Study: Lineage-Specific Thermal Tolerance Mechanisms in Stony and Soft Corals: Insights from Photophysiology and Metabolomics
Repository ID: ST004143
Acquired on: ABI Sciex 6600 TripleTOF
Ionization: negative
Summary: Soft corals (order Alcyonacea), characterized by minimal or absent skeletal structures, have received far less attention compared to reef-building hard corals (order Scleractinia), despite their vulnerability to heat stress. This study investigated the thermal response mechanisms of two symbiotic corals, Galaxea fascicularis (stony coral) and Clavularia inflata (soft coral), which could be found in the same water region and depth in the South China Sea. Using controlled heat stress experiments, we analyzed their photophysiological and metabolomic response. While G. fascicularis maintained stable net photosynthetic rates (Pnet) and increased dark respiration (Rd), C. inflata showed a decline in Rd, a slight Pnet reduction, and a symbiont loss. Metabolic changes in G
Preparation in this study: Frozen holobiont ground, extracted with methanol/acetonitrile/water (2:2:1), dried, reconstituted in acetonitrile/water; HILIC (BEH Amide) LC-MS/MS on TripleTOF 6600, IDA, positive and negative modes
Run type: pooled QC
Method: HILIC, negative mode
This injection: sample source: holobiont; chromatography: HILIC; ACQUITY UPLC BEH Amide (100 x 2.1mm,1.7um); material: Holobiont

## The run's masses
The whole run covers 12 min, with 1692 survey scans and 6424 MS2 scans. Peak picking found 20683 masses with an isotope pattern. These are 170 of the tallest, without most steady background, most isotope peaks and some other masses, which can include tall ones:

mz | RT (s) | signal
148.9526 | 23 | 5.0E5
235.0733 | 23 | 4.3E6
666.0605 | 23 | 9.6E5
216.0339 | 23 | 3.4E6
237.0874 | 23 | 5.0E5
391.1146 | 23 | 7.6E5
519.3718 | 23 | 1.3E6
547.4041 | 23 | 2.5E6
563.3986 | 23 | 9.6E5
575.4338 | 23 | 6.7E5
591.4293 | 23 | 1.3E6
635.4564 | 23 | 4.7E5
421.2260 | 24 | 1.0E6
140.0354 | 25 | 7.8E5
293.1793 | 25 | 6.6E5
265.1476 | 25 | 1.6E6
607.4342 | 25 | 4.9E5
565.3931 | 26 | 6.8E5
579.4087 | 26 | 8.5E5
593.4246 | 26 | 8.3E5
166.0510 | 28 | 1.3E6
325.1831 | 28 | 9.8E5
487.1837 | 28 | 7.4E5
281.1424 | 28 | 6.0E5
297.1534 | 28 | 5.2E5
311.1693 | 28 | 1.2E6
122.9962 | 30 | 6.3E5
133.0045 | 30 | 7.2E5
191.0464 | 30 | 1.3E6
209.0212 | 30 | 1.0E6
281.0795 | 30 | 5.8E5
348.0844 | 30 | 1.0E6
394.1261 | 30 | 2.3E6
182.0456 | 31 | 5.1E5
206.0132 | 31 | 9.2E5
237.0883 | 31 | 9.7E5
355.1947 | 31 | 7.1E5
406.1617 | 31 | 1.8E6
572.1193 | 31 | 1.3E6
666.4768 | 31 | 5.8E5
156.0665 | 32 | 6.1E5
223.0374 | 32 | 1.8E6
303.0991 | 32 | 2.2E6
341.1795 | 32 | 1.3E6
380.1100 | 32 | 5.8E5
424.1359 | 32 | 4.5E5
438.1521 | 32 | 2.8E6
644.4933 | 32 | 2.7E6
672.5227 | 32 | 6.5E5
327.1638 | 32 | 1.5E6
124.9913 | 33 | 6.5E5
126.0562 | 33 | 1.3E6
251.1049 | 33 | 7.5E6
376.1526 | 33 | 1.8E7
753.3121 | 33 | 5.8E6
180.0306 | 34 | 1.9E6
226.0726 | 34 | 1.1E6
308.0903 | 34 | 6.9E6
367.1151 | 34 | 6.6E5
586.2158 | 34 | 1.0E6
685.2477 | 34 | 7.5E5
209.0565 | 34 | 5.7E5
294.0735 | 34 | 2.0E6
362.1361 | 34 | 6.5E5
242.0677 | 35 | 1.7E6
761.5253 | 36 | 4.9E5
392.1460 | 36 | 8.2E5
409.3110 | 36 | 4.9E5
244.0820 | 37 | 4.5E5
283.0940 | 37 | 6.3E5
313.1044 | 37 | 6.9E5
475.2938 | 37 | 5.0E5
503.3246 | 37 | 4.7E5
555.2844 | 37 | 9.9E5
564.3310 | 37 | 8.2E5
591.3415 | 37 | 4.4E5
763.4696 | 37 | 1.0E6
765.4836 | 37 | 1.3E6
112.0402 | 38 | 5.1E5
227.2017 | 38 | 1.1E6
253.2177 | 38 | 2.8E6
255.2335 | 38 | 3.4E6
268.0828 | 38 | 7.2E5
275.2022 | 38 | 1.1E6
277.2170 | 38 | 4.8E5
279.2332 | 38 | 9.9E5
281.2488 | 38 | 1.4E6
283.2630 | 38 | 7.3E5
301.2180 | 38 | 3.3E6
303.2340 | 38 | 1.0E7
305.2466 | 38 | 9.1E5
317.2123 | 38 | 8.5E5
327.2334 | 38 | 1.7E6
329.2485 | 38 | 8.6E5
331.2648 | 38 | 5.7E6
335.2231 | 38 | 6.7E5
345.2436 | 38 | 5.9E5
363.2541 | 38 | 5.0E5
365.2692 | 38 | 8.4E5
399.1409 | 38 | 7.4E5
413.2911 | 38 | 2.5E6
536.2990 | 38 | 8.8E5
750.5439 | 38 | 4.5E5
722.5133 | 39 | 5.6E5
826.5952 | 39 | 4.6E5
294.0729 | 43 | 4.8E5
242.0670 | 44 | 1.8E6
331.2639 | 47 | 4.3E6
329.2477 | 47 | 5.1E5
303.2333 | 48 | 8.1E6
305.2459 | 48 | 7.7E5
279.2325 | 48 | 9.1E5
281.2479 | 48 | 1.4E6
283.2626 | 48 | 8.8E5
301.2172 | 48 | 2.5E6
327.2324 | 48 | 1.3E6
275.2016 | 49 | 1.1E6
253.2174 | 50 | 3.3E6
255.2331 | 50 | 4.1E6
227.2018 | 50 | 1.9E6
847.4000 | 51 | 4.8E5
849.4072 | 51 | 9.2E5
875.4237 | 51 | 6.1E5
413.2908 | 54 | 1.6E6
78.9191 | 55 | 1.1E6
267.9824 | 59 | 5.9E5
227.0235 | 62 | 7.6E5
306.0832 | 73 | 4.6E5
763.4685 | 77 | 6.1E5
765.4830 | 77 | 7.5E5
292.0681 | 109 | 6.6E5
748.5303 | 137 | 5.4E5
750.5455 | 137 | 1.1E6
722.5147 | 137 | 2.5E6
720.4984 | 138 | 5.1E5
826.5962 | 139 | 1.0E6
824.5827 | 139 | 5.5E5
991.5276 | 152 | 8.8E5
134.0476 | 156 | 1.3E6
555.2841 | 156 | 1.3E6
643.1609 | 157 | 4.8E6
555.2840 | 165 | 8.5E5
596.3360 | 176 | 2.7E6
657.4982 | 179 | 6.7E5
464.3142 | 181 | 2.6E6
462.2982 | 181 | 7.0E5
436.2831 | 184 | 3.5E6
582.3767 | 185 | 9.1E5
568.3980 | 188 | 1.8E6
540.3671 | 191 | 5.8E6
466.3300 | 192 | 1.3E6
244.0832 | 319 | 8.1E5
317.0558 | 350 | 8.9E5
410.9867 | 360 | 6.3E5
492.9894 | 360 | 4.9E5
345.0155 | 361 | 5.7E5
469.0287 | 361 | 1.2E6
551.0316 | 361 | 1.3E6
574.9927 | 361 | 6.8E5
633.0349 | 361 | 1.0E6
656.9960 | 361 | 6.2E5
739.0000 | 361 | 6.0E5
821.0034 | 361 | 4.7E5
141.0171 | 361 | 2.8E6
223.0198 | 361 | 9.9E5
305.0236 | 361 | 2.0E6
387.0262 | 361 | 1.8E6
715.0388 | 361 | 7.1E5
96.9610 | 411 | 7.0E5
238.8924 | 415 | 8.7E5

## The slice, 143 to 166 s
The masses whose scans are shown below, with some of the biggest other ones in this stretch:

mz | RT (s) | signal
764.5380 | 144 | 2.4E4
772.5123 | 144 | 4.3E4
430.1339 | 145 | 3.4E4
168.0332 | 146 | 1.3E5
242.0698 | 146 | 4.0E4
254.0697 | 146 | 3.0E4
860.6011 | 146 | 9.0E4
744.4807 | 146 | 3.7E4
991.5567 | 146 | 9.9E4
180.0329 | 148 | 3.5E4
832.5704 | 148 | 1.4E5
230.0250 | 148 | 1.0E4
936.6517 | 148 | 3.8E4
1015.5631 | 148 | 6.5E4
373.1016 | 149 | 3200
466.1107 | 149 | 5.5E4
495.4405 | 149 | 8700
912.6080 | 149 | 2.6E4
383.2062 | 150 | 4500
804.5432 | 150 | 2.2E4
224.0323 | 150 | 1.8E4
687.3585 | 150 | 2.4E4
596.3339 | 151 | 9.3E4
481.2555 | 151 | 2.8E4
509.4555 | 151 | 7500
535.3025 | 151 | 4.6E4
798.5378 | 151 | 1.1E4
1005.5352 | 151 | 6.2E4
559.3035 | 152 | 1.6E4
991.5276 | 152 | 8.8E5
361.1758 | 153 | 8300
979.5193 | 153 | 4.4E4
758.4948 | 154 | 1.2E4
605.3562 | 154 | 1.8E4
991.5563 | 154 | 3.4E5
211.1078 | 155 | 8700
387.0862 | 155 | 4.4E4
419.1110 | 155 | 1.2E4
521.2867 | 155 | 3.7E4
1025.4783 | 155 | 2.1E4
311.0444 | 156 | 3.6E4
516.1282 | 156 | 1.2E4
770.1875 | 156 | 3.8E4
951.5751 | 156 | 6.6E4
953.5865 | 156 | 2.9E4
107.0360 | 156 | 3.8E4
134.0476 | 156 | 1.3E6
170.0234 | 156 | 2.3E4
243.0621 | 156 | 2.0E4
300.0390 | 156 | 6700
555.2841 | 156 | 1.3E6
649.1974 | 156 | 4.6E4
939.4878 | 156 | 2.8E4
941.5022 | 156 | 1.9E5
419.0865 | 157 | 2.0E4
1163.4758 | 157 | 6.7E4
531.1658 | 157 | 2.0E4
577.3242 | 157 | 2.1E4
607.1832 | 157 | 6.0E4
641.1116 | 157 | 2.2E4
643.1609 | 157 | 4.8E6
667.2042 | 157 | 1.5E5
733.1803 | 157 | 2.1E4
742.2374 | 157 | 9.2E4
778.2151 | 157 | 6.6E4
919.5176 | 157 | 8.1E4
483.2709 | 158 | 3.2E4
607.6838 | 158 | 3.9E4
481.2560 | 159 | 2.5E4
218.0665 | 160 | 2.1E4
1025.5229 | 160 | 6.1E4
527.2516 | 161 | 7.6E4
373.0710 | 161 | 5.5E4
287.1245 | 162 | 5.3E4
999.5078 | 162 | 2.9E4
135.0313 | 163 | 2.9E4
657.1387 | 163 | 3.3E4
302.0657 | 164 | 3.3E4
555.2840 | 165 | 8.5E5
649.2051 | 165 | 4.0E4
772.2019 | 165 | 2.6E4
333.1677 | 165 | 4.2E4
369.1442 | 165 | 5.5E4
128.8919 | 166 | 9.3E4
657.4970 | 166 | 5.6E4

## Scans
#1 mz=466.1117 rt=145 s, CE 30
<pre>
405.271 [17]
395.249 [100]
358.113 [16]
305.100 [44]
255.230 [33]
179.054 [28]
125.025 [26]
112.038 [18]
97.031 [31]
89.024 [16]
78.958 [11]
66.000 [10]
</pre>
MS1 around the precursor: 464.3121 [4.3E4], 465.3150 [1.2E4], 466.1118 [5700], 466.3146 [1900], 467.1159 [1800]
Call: By mass alone: 97.031 C5H5O2-, 89.024 C3H5O3-. Commonly read as 89.024 (lactate), though other structures fit.

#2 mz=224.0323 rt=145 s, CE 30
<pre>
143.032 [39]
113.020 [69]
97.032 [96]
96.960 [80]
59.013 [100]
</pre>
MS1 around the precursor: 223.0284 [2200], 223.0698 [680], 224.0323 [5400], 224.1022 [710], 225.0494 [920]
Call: Best ion formula, uncertain: C7H11ClNO5-. This scan alone may not settle the call. Much of the strong signal is not assigned to this ion.

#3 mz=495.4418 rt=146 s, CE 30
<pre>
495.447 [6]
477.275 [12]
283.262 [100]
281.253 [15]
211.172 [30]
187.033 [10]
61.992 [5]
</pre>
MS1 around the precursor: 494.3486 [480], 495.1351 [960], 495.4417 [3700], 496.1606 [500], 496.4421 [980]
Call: Best ion formula, uncertain: C31H59O4-. This scan alone may not settle the call.
Peak assignments: 283.262 C18H35O2-

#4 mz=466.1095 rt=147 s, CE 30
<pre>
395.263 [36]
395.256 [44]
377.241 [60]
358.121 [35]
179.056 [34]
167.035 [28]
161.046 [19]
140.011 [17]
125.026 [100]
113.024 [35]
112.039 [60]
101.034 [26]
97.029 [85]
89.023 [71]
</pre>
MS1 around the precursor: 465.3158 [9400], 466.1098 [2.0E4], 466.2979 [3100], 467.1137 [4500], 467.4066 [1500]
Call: By mass alone: 101.034 C3H5N2O2-, 89.023 C3H5O3-. Commonly read as 89.023 (lactate), though other structures fit. Formula candidates: C19H20N3O11- 0.14.

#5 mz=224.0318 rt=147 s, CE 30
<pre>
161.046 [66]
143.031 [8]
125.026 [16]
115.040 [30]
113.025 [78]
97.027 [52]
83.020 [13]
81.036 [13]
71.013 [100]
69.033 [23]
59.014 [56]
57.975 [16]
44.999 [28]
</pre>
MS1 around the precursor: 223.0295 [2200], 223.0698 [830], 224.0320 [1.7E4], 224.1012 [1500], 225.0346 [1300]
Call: Best ion formula, uncertain: C7H11ClNO5-.
Peak assignments: 44.999 CHO2- loss of C6H10ClNO3 | 59.014 C2H3O2- loss of C5H8ClNO3 | 69.033 C4H5O- loss of C3H6ClNO4 | 71.013 C3H3O2- loss of C4H8ClNO3 | 81.036 C5H5O- loss of C2H6ClNO4 | 113.025 C5H5O3- loss of C2H6ClNO2 | 115.040 C5H7O3- loss of C2H4ClNO2 | 161.046 C6H9O5- loss of CH2ClN
Chance of each structure for C7H11NO5 [M+Cl]-: N#CC1(O)CC(O)C(O)C(O)C1O (in silico), p=0.16 | none of these, p=0.84

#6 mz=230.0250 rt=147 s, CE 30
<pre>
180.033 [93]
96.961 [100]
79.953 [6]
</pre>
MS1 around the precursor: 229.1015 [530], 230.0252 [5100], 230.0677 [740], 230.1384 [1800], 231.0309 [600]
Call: Best ion formula, uncertain: C6H13ClNO4S-. Another ion of the same compound would help confirm this.
Peak assignments: 96.961 HO4S- loss of C6H12ClN | 180.033 C5H10NO4S- loss of CH3Cl

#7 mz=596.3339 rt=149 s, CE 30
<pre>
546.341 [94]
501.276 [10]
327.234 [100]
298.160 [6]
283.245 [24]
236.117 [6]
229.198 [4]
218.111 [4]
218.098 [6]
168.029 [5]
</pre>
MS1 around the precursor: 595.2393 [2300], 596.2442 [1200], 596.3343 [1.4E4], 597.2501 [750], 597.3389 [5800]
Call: [M+Cl]- of C32H51NO7; a weak lead is LDGCC 22:6, CCC=CCC=CCC=CCC=CCC=CCC=CCCC(=O)OCC(O)COC(OCC[N+](C)(C)C)C(=O)[O-] or something close to it.
Peak assignments: 168.029 C7H6NO4- | 218.098 C16H12N- | 283.245 C21H31- | 327.234 C22H31O2- | 501.276 C30H42ClO4- | 546.341 C31H48NO7- loss of CH3Cl

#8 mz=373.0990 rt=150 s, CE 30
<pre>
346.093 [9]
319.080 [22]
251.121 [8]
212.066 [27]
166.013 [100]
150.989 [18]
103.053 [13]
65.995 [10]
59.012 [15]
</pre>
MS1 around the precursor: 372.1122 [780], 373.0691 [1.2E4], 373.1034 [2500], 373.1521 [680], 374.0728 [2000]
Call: Best ion formula, uncertain: C16H22ClN2O4S-. Another ion of the same compound would help confirm this.
Peak assignments: 166.013 C7H4NO4-

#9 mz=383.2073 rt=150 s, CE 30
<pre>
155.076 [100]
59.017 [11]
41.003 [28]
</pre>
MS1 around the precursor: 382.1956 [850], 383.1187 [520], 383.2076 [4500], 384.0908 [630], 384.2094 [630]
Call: Best ion formula, uncertain: C20H31O7-. Another ion of the same compound would help confirm this. Much of the strong signal is not assigned to this ion.

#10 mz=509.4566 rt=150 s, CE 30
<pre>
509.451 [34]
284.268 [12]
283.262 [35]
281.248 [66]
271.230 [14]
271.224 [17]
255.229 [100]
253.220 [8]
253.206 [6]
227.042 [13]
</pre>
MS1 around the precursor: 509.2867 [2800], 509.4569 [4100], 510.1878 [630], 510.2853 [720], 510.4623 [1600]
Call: Best ion formula, uncertain: C32H61O4-. This scan alone may not settle the call.

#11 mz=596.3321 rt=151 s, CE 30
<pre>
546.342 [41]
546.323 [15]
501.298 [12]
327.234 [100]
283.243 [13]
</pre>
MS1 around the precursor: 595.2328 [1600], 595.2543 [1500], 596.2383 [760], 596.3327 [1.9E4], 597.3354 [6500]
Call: [M+Cl]- of C32H51NO7; a weak lead is LDGCC 22:6, CCC=CCC=CCC=CCC=CCC=CCC=CCCC(=O)OCC(O)COC(OCC[N+](C)(C)C)C(=O)[O-] or something close to it.
Peak assignments: 283.243 C21H31- | 327.234 C22H31O2- | 501.298 C27H46ClO6- loss of C5H5NO | 546.323 C28H49ClNO7- loss of C4H2 | 546.342 C31H48NO7- loss of CH3Cl

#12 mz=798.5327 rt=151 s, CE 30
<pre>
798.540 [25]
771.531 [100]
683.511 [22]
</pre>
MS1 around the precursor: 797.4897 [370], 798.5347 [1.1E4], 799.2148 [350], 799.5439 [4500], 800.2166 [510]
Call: Best ion formula, uncertain: C43H77NO10P-. Another ion of the same compound would help confirm this. Much of the strong signal is not assigned to this ion.

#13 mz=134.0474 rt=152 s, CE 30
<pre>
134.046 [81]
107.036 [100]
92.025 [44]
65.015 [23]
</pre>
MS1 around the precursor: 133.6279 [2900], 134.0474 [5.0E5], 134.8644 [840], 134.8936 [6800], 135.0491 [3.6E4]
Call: [M-H]-, C5H5N5, c12[nH]cnc1ncnc2N, Adenine [level 2] Stereochemistry is not determined.
Peak assignments: 65.015 C3HN2- loss of C2H3N3 | 92.025 C4H2N3- loss of CH2N2 | 107.036 C4H3N4- loss of HCN | 134.046 precursor

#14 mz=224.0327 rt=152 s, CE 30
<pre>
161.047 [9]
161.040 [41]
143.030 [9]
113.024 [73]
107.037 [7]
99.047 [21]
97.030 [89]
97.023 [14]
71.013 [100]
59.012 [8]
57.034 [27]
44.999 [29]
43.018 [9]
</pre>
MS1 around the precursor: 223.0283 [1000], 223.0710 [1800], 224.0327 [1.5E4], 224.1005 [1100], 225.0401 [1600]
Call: Best ion formula, uncertain: C7H11ClNO5-.
Peak assignments: 43.018 C2H3O- loss of C5H8ClNO4 | 44.999 CHO2- loss of C6H10ClNO3 | 57.034 C3H5O- loss of C4H6ClNO4 | 71.013 C3H3O2- loss of C4H8ClNO3 | 97.030 C5H5O2- loss of C2H6ClNO3 | 113.024 C5H5O3- loss of C2H6ClNO2
Chance of each structure for C7H11NO5 [M+Cl]-: N#CC1(O)CC(O)C(O)C(O)C1O (in silico), p=0.16 | none of these, p=0.84

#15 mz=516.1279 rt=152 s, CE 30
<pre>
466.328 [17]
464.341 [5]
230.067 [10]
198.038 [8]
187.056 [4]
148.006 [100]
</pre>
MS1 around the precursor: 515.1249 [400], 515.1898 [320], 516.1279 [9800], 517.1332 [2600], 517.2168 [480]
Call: Formula candidates: C20H26N3O11S- 0.10.

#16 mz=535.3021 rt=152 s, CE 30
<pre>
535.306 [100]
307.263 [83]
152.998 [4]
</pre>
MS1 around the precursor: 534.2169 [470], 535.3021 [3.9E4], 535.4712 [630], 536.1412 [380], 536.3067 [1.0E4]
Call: Tentatively the lipid LPG 20:2 (C26H49O9P, [M-H]-).
Peak assignments: 307.263 C20H35O2- | 535.306 precursor

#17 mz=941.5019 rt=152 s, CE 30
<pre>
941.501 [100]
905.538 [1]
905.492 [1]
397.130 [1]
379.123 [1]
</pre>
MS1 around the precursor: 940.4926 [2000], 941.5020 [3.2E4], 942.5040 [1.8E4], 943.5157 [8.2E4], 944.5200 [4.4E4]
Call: Best ion formula, uncertain: C49H79ClO13P-. Another ion of the same compound would help confirm this.

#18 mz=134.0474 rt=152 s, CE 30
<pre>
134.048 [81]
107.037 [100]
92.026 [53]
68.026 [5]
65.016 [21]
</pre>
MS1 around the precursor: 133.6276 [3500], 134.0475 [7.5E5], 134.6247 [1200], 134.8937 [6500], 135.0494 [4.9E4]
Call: Neutral formula C5H5N5 ([M-H]-); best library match Adenine, SMILES Nc1ncnc2nc[nH]c12.
Peak assignments: 65.016 C3HN2- loss of C2H3N3 | 92.026 C4H2N3- loss of CH2N2 | 107.037 C4H3N4- loss of HCN | 134.048 precursor

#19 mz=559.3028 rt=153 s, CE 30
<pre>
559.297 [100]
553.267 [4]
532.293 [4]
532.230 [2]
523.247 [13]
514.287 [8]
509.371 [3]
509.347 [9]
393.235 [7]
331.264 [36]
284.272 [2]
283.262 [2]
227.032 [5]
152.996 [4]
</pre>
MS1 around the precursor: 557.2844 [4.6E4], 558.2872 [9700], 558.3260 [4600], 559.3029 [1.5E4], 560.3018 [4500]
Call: Level 3: LPG 22:4 | C28H49O9P | [M-H]-. The chain is known only by its carbons and double bonds.
Peak assignments: 152.996 C3H6O5P- | 283.262 C18H35O2- | 331.264 C22H35O2- | 559.297 precursor

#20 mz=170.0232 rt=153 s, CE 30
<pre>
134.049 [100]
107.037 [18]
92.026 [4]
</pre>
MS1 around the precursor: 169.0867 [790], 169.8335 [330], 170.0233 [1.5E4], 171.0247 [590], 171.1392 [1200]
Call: Appears at about the same time as scan 13, and together they fit one molecule, C5H5N5, as [M-H]- there and [M+Cl]- here. So this ion is probably C5H5ClN5-.

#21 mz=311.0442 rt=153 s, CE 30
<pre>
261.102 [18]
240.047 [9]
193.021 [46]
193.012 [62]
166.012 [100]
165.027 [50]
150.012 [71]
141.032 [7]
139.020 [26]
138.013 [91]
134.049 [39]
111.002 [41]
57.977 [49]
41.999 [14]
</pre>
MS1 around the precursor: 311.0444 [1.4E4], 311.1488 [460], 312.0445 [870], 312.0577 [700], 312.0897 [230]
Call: Formula candidates: C11H11N4O5S- 0.20.

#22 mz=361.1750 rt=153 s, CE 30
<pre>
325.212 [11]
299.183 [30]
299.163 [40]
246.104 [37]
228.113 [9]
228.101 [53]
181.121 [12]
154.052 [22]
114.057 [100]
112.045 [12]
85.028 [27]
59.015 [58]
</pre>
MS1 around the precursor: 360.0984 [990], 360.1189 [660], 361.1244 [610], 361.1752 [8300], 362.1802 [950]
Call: Best ion formula, uncertain: C19H25N2O5-. This scan alone may not settle the call.
Peak assignments: 85.028 C4H5O2- | 114.057 C5H8NO2- | 154.052 C7H8NO3- | 181.121 C11H17O2- loss of C8H8N2O3 | 228.101 C14H14NO2- loss of C5H11NO3

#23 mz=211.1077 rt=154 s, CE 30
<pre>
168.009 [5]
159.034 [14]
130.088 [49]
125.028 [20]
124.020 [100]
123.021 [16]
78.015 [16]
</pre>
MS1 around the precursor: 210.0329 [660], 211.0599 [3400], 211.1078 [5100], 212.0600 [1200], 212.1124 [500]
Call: By mass alone: 130.088 C6H12NO2-. Formula candidates: C10H15N2O3- 0.35.

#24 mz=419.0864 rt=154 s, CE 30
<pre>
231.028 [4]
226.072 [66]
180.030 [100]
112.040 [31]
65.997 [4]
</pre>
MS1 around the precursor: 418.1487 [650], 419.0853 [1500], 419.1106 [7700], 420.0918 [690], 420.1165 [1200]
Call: No confident match or formula. The spectrum may be mixed.

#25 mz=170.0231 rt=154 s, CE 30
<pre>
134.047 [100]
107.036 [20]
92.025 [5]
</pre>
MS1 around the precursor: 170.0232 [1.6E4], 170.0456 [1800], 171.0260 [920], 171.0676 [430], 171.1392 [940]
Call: Comes out with scan 13, and together they fit one molecule, C5H5N5, as [M-H]- there and [M+Cl]- here. [M+Cl]- of C5H5N5; best candidate, uncertain: Adenine, Nc1nc[nH]c2ncnc1-2.
Peak assignments: 92.025 C4H2N3- loss of CH3ClN2 | 107.036 C4H3N4- loss of CH2ClN | 134.047 C5H4N5- loss of HCl
Chance of each structure: Adenine, Nc1nc[nH]c2ncnc1-2 as [M+Cl]-, p=0.52 | 6-chloro-6,7-dihydro-3H-purin-2-amine, NC1=NC(Cl)c2[nH]cnc2N1 as [M-H]-, p=0.12 | 2-Aminopurine, Nc1ncc2[nH]cnc2n1 as [M+Cl]-, p=0.07 | none of these, p=0.29

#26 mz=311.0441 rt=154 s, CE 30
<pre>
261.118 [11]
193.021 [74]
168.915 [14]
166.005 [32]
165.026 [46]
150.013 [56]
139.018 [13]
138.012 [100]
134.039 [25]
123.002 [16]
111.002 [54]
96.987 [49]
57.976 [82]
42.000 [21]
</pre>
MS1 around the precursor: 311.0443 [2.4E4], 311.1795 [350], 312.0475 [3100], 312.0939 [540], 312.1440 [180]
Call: Formula candidates: C11H11N4O5S- 0.21.

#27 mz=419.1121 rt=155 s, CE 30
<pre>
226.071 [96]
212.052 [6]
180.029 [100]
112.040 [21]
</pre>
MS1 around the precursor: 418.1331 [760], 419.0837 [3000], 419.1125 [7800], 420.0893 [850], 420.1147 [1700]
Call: Formula candidates: C16H23N2O9S- 0.23.

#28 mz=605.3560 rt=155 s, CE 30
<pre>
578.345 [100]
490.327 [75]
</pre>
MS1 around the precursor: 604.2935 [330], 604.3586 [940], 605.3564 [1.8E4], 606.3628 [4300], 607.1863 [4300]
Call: Mass differences fit HCN to 578.345. Formula candidates: C29H54N2O9P- 0.76; C31H49N4O8- 0.09. If right, neutral C29H55N2O9P, [M-H]-. Under C29H54N2O9P-: assigned product ions: 578.345 C28H53NO9P-, 490.327 C25H49NO6P-.

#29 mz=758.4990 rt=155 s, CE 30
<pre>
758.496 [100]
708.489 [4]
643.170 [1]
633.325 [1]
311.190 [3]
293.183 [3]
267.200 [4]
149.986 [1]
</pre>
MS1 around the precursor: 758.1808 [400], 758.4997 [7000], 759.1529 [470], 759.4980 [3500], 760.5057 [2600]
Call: Formula candidates: C40H73NO10P- 0.33.

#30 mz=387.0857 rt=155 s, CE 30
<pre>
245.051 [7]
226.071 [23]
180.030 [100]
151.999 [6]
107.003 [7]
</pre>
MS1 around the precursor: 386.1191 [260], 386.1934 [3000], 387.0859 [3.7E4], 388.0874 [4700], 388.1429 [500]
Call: Formula candidates: C15H19N2O8S- 0.39.

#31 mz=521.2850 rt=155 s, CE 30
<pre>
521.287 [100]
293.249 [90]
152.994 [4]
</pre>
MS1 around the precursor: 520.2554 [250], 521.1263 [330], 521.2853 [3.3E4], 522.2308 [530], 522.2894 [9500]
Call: C25H46O9P-; most likely C25H47O9P as [M-H]-. No structure assigned.
Peak assignments: 152.994 C3H6O5P- | 293.249 C19H33O2- | 521.287 precursor

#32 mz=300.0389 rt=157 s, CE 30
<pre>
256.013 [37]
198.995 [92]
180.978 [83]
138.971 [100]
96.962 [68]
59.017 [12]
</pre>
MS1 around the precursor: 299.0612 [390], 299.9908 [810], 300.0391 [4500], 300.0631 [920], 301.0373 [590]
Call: [M-H]- of C8H15NO9S; best candidate, uncertain: N-Acetylglucosamine 6-sulfate, CC(=O)NC1C(O)OC(COS(=O)(=O)O)C(O)C1O.
Peak assignments: 138.971 C2H3O5S- loss of C6H11NO4 | 256.013 C6H10NO8S- loss of C2H4O
Chance of each structure for C8H15NO9S [M-H]-: N-Acetylglucosamine 6-sulfate, CC(=O)NC1C(O)OC(COS(=O)(=O)O)C(O)C1O, p=0.59 | N-Acetylgalactosamine 6-sulfate, CC(=O)NC(C=O)C(O)C(O)C(O)COS(=O)(=O)O, p=0.03 | none of these, p=0.38

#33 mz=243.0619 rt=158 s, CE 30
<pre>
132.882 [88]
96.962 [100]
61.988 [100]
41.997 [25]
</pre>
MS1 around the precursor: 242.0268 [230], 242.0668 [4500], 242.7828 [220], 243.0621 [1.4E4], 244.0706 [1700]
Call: Best ion formula, uncertain: C9H11N2O6-. Much of the strong signal is not assigned to this ion.

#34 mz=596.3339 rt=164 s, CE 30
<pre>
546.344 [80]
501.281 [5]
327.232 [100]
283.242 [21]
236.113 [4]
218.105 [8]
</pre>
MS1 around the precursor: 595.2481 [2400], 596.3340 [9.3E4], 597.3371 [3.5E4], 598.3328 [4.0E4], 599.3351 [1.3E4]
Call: [M+Cl]- of C32H51NO7; a weak lead is LDGCC 22:6, CCC=CCC=CCC=CCC=CCC=CCC=CCCC(=O)OCC(O)COC(OCC[N+](C)(C)C)C(=O)[O-] or something close to it.
Peak assignments: 236.113 C9H18NO6- | 283.242 C21H31- | 327.232 C22H31O2- | 546.344 C31H48NO7- loss of CH3Cl

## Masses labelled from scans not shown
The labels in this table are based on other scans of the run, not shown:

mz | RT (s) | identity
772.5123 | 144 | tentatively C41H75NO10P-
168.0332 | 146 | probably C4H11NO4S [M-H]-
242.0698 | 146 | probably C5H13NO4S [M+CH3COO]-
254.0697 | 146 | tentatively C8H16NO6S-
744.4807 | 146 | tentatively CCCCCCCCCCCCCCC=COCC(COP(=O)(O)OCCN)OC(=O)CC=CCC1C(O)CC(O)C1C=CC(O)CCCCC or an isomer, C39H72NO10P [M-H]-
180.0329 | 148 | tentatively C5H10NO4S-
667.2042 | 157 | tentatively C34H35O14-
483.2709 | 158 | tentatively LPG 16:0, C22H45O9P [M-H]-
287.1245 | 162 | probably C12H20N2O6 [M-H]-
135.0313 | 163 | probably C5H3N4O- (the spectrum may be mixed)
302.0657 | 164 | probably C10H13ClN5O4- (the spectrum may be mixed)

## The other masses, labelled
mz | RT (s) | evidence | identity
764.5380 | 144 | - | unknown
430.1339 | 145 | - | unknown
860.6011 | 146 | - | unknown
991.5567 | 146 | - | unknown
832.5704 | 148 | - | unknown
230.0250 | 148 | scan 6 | tentatively C6H13ClNO4S-
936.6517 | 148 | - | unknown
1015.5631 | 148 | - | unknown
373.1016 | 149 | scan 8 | tentatively C16H22ClN2O4S-
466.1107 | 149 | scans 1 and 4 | unknown
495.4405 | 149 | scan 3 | tentatively C31H59O4-
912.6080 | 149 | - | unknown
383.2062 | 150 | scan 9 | tentatively C20H31O7- (the spectrum may be mixed)
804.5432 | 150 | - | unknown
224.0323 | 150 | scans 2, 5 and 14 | tentatively C7H11ClNO5- (the spectrum may be mixed)
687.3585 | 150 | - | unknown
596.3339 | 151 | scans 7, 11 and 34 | tentatively LDGCC 22:6 or an isomer, C32H51NO7 [M+Cl]-
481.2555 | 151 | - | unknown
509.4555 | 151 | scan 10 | tentatively C32H61O4-
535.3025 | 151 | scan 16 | tentatively LPG 20:2, C26H49O9P [M-H]-
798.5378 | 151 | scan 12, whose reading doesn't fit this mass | unknown
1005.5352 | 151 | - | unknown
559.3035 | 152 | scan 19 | LPG 22:4, C28H49O9P [M-H]-
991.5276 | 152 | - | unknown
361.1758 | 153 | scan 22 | tentatively C19H25N2O5-
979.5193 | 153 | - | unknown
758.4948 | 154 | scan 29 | unknown
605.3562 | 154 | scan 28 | unknown
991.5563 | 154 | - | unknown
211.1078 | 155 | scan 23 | unknown
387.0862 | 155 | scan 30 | unknown
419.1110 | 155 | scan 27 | unknown
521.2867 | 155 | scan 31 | probably C25H47O9P [M-H]-
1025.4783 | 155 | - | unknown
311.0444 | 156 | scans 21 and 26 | unknown
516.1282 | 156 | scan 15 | unknown
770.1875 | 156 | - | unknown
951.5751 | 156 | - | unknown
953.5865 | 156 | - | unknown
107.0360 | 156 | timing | probably an in-source fragment of the molecule that gives 134.0476 (putatively Adenine)
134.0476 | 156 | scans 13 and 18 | putatively Adenine, C5H5N5 [M-H]-
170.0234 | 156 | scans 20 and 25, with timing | probably [M+Cl]- of the molecule that gives 134.0476 (putatively Adenine)
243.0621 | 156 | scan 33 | tentatively C9H11N2O6- (the spectrum may be mixed)
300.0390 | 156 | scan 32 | tentatively N-Acetylglucosamine 6-sulfate, C8H15NO9S [M-H]-
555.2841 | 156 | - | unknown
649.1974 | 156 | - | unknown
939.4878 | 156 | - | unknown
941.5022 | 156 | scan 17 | tentatively C49H79ClO13P-
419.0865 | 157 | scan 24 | unknown
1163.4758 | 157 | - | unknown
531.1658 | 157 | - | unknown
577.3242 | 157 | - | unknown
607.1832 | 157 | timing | probably [M-H]- of the molecule that gives 667.2042 (tentatively C32H32O12)
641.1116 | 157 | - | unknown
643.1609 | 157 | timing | probably [M+Cl]- of the molecule that gives 667.2042 (tentatively C32H32O12)
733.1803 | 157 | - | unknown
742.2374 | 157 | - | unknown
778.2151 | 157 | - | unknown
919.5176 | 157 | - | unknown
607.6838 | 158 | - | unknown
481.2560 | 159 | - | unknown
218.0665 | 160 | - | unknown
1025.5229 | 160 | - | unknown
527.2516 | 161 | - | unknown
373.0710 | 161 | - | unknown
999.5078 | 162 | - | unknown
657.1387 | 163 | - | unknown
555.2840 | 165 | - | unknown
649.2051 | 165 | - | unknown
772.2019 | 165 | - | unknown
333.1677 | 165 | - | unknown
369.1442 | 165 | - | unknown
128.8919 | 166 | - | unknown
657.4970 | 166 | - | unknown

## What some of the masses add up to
- At 156 s, 3 masses probably come from one molecule, putatively Adenine (C5H5N5): 134.0476 [M-H]-, 170.0234 [M+Cl]- and 107.0360 fragment.
- At 157 s, 3 masses probably come from one molecule, C32H32O12: 667.2042 [M+CH3COO]-, 607.1832 [M-H]- and 643.1609 [M+Cl]-.